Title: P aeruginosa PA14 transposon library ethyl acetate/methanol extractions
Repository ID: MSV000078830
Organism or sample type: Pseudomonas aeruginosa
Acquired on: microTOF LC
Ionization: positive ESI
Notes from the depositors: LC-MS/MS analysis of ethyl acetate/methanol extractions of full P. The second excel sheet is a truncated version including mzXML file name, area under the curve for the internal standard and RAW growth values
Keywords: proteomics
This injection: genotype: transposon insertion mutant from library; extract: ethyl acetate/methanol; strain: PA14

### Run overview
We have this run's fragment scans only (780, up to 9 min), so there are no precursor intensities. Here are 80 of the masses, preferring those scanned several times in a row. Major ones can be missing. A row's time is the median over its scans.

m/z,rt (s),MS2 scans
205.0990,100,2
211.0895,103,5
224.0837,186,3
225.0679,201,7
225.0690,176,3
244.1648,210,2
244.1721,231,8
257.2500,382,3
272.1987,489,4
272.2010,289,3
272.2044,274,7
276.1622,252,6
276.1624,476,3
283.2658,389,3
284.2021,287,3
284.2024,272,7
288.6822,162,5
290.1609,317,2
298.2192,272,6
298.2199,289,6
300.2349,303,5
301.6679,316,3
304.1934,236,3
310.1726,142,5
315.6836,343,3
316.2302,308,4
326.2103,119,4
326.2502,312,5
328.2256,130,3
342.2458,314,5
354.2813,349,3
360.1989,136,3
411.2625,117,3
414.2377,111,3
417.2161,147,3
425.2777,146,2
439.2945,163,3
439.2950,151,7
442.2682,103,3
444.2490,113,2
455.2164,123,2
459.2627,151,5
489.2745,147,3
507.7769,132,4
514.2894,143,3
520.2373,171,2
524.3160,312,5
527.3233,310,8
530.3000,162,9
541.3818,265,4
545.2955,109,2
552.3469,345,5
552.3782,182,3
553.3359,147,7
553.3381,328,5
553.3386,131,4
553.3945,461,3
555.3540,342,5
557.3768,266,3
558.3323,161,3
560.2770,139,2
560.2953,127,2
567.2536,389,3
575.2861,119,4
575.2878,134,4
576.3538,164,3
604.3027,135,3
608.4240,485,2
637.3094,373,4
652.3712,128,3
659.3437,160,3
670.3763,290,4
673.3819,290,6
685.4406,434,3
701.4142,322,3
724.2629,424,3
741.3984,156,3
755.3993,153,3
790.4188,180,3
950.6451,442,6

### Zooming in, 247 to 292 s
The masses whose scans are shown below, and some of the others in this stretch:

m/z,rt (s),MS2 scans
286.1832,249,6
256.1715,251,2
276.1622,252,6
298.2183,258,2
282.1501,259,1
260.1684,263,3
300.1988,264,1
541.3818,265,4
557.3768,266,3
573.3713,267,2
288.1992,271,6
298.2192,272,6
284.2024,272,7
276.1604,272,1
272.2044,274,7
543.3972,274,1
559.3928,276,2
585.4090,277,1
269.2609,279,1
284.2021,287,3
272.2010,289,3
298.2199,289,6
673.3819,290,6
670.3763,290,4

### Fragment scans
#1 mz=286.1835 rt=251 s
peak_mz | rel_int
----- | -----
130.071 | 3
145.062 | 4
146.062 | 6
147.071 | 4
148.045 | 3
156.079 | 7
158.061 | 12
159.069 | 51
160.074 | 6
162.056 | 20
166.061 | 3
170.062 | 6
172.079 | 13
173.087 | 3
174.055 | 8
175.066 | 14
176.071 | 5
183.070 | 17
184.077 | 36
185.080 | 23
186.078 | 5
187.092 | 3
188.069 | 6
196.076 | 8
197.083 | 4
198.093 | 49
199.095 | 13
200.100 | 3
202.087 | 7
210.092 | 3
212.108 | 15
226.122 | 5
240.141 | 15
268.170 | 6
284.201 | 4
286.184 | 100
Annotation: Tentatively 1-hydroxy-2-(non-1-en-1-yl)quinolin-4-one, CCCCCCCC=Cc1cc(=O)c2ccccc2n1O (C18H23NO2, [M+H]+).
Candidates for C18H23NO2 [M+H]+, with the chance of each: 0.58 1-hydroxy-2-(non-1-en-1-yl)quinolin-4-one, CCCCCCCC=Cc1cc(=O)c2ccccc2n1O | 0.17 CCCCCC=CCc1c(C)c(O)c2ccccc2[n+]1[O-] | 0.25 none of these
Assigned peaks: 268.170: C18H22NO+ (loss of H2O) | 240.141: C16H18NO+ (loss of C2H6O) | 226.122: C15H16NO+ (loss of C3H8O) | 212.108: C14H14NO+ (loss of C4H10O) | 202.087: C12H12NO2+ (loss of C6H12) | 198.093: C13H12NO+ (loss of C5H12O) | 188.069: C11H10NO2+ (loss of C7H14) | 184.077: C12H10NO+ | 174.055: C10H8NO2+ | 162.056: C9H8NO2+ | 158.061: C10H8NO+

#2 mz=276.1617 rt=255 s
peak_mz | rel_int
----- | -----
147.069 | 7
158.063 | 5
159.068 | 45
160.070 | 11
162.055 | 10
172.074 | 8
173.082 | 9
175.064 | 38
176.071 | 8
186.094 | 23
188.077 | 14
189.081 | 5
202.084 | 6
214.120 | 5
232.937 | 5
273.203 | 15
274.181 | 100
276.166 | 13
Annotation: Best ion formula, uncertain: C16H22NO3+. This scan alone may not settle the call. Much of the strong signal is not assigned to this ion.

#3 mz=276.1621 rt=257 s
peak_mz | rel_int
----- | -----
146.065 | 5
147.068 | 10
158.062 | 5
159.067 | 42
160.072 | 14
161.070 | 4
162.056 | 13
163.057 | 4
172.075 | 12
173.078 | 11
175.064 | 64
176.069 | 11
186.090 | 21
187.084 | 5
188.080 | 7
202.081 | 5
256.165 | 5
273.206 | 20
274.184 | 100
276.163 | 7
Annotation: Best ion formula, uncertain: C16H22NO3+. This scan alone may not settle the call.
Candidates, with the chance of each: 0.09 2-heptyl-1,3-dihydroxyquinolin-4-one, CCCCCCCc1c(O)c(=O)c2ccccc2n1O as [M+H]+ | 0.07 1-hydroxy-2-(7-hydroxyheptyl)quinolin-1-ium-4-ol, OCCCCCCCc1cc(O)c2ccccc2[n+]1O as [M+H]+ | 0.07 3-hydroxy-2-(7-hydroxyheptyl)-1H-quinolin-4-one, OCCCCCCCc1nc2ccccc2c(O)c1O as [M+H]+ (in silico) | 0.77 none of these
Assigned peaks: 186.090: C12H12NO+ (loss of C4H10O2) | 172.075: C11H10NO+ | 162.056: C9H8NO2+

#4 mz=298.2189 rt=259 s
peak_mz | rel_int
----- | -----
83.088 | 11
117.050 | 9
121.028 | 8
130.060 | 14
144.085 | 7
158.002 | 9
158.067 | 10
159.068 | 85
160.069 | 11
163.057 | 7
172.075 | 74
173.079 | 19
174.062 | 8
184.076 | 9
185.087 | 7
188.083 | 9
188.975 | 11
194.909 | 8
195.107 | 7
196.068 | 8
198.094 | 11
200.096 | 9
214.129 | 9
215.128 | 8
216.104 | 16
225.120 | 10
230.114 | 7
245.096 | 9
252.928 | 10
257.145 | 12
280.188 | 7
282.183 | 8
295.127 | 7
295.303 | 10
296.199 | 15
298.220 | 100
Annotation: Best ion formula, uncertain: C20H28NO+.

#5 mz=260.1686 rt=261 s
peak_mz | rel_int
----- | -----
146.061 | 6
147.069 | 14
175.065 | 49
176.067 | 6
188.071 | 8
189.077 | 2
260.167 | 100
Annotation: Likely formula C16H21NO2 ([M+H]+, ion C16H22NO2+).
Candidates for C16H21NO2 [M+H]+, with the chance of each: 0.25 2-heptyl-3-hydroxy-4(1H)-Quinolone, CCCCCCCc1nc2ccccc2c(O)c1O | 0.75 none of these
Assigned peaks: 260.167: precursor | 188.071: C11H10NO2+ (loss of C5H12) | 146.061: C9H8NO+

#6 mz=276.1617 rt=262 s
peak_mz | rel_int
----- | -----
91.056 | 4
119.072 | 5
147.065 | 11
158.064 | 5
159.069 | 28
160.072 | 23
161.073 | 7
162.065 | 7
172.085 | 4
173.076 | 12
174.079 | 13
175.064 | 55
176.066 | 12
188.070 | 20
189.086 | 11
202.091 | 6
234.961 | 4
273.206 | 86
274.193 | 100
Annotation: Best ion formula, uncertain: C16H22NO3+. This scan alone may not settle the call. Much of the strong signal is not assigned to this ion.

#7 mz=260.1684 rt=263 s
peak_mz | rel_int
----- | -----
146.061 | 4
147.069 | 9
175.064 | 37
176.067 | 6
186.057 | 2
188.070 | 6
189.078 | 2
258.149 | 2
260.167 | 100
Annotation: Likely formula C16H21NO2 ([M+H]+, ion C16H22NO2+).
Candidates for C16H21NO2 [M+H]+, with the chance of each: 0.25 2-heptyl-3-hydroxy-4(1H)-Quinolone, CCCCCCCc1nc2ccccc2c(O)c1O | 0.75 none of these
Assigned peaks: 260.167: precursor | 188.070: C11H10NO2+ (loss of C5H12) | 146.061: C9H8NO+

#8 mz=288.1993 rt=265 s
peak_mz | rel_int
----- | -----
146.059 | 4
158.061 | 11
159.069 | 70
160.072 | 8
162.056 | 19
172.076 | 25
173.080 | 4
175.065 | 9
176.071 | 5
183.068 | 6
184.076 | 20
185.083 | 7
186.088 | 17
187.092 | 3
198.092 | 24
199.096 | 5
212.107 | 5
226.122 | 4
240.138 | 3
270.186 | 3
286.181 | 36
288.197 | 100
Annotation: Best ion formula, uncertain: C18H26NO2+.
Assigned peaks: 288.197: precursor | 270.186: C18H24NO+ (loss of H2O) | 240.138: C16H18NO+ | 226.122: C15H16NO+ | 176.071: C10H10NO2+ | 172.076: C11H10NO+ | 162.056: C9H8NO2+ | 158.061: C10H8NO+ | 146.059: C9H8NO+

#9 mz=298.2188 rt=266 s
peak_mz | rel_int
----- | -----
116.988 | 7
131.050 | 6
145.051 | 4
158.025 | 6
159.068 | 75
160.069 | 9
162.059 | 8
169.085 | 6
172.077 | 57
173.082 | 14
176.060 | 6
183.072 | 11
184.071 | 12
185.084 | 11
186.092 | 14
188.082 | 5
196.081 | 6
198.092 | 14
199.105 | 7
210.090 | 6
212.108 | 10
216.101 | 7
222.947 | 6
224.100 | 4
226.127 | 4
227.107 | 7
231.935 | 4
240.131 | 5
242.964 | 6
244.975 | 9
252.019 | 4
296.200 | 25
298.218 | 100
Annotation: Best ion formula, uncertain: C20H28NO+. This scan alone may not settle the call.
Assigned peaks: 298.218: precursor | 212.108: C14H14NO+ (loss of C6H14) | 198.092: C13H12NO+ | 186.092: C12H12NO+ | 172.077: C11H10NO+ | 131.050: C9H7O+

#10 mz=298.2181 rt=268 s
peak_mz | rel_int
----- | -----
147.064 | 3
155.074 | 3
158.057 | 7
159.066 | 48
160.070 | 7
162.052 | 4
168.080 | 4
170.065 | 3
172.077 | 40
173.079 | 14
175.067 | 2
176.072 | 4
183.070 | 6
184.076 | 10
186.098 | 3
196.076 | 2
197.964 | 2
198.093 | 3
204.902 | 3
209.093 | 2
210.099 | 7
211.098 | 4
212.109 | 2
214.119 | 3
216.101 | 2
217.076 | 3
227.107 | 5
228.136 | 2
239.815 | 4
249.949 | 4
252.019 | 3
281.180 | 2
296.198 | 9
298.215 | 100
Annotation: Likely formula C20H27NO ([M+H]+, ion C20H28NO+). Likely class: Quinolines and derivatives.
Assigned peaks: 298.215: precursor | 228.136: C15H18NO+ (loss of C5H10) | 212.109: C14H14NO+ (loss of C6H14) | 198.093: C13H12NO+ | 184.076: C12H10NO+ | 172.077: C11H10NO+ | 168.080: C12H10N+

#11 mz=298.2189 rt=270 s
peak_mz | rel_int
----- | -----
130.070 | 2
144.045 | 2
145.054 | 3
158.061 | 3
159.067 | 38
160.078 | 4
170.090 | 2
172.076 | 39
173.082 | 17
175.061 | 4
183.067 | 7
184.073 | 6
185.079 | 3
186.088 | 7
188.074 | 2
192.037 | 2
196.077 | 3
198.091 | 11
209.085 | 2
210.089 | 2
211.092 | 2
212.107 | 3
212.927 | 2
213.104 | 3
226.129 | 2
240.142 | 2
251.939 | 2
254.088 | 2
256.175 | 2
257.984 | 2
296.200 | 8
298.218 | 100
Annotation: Tentatively CCCCCCCCC=CCc1cc(=O)c2ccccc2[nH]1 or a related isomer (C20H27NO, [M+H]+). Likely class: Quinolines and derivatives.
Candidates for C20H27NO [M+H]+, with the chance of each: 0.50 CCCCCCCCC=CCc1cc(=O)c2ccccc2[nH]1 | 0.06 2-[(E)-dec-1-enyl]-1-methylquinolin-4-one, CCCCCCCCC=Cc1cc(=O)c2ccccc2n1C | 0.04 2-octyl-1-prop-1-enylquinolin-4-one, CC=Cn1c(CCCCCCCC)cc(=O)c2ccccc21 | 0.40 none of these
Assigned peaks: 298.218: precursor | 212.107: C14H14NO+ (loss of C6H14) | 198.091: C13H12NO+ | 172.076: C11H10NO+ | 158.061: C10H8NO+ | 144.045: C9H6NO+

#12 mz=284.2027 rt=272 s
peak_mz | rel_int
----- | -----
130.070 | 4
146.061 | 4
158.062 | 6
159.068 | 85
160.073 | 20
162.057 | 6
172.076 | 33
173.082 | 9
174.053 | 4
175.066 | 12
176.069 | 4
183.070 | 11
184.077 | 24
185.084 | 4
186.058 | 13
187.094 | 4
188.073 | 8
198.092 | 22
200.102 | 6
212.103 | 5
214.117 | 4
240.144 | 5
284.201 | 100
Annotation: Likely formula C19H25NO ([M+H]+, ion C19H26NO+).
Candidates for C19H25NO [M+H]+, with the chance of each: 0.13 CCCCCCCCC=Cc1cc(=O)c2ccccc2[nH]1 (in silico) | 0.03 3-methyl-2-[(E)-non-1-enyl]-1H-quinolin-4-one, CCCCCCCC=Cc1[nH]c2ccccc2c(=O)c1C | 0.84 none of these
Assigned peaks: 284.201: precursor | 198.092: C13H12NO+ (loss of C6H14) | 184.077: C12H10NO+ | 172.076: C11H10NO+ | 158.062: C10H8NO+ | 146.061: C9H8NO+

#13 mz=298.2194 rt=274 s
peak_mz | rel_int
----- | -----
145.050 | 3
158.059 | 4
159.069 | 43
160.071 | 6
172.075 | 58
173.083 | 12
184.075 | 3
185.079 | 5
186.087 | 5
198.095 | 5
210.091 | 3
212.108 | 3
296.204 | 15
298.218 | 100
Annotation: Tentatively CCCCCCCCC=CCc1cc(=O)c2ccccc2[nH]1 or a related isomer (C20H27NO, [M+H]+). Likely class: Quinolines and derivatives.
Assigned peaks: 298.218: precursor | 212.108: C14H14NO+ (loss of C6H14) | 184.075: C12H10NO+ | 172.075: C11H10NO+ | 158.059: C10H8NO+

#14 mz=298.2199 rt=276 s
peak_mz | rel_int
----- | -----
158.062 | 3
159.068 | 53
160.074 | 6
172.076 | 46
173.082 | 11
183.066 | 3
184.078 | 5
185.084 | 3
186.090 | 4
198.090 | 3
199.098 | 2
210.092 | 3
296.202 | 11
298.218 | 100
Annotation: Tentatively CCCCCCCCC=CCc1cc(=O)c2ccccc2[nH]1 or a related isomer (C20H27NO, [M+H]+). Likely class: Quinolines and derivatives.
Assigned peaks: 298.218: precursor | 198.090: C13H12NO+ | 186.090: C12H12NO+ | 172.076: C11H10NO+ | 158.062: C10H8NO+

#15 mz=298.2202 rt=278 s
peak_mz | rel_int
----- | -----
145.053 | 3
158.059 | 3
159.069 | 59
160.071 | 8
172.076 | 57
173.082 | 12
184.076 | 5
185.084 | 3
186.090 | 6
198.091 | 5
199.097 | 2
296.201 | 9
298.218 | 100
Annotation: Tentatively CCCCCCCCC=CCc1cc(=O)c2ccccc2[nH]1 or a related isomer (C20H27NO, [M+H]+). Likely class: Quinolines and derivatives.
Assigned peaks: 298.218: precursor | 198.091: C13H12NO+ | 186.090: C12H12NO+ | 184.076: C12H10NO+ | 172.076: C11H10NO+ | 158.059: C10H8NO+

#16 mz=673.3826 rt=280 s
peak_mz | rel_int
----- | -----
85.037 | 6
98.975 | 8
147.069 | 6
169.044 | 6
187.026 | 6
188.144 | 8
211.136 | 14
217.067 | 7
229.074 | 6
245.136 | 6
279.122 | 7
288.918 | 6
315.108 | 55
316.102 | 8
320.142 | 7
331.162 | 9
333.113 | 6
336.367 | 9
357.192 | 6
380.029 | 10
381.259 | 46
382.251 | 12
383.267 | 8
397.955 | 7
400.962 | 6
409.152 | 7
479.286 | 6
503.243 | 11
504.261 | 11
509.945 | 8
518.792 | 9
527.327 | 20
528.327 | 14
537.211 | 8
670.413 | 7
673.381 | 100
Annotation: Best ion formula, uncertain: C32H58NaO13+. This scan alone may not settle the call.
Candidates for C32H58O13 [M+Na]+, with the chance of each: 0.28 Rha-Rha-C10-C10, CCCCCCCC(CC(=O)O)OC(=O)CC(CCCCCCC)OC1OC(C)C(O)C(O)C1OC1OC(C)C(O)C(O)C1O | 0.08 CCCCCCCC(CC(=O)O)OC(=O)CC(CCCCCCC)OC1OC(C)C(O)C(OC2OC(C)C(O)C(O)C2O)C1O | 0.04 CCCCCC(C)C(CC(=O)O)OC(=O)CC(OC1OC(C)C(O)C(O)C1OC1OC(C)C(O)C(O)C1O)C(C)CCCCC | 0.60 none of these
Assigned peaks: 673.381: precursor | 527.327: C28H47O9+ | 383.267: C18H39O8+ | 381.259: C20H38NaO5+ | 331.162: C12H27O10+

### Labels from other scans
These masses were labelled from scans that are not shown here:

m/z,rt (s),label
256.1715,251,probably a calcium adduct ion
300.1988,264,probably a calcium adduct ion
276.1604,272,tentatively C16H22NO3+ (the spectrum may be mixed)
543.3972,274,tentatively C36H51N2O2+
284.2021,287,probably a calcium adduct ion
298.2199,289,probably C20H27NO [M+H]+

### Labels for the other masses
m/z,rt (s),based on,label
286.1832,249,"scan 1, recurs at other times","tentatively 1-hydroxy-2-(non-1-en-1-yl)quinolin-4-one, C18H23NO2 [M+H]+ (perhaps background, or a peak's tail)"
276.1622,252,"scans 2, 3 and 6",tentatively C16H22NO3+ (the spectrum may be mixed)
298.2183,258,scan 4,tentatively C20H28NO+
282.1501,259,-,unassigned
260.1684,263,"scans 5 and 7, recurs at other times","probably C16H21NO2 [M+H]+ (perhaps background, or a peak's tail)"
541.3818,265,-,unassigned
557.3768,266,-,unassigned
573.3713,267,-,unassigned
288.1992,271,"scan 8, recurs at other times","tentatively C18H26NO2+ (perhaps background, or a peak's tail)"
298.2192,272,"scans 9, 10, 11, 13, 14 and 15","tentatively CCCCCCCCC=CCc1cc(=O)c2ccccc2[nH]1 or an isomer, C20H27NO [M+H]+"
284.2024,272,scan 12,probably C19H25NO [M+H]+
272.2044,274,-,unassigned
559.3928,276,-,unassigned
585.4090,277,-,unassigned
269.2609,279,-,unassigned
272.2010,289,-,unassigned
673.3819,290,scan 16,tentatively C32H58NaO13+
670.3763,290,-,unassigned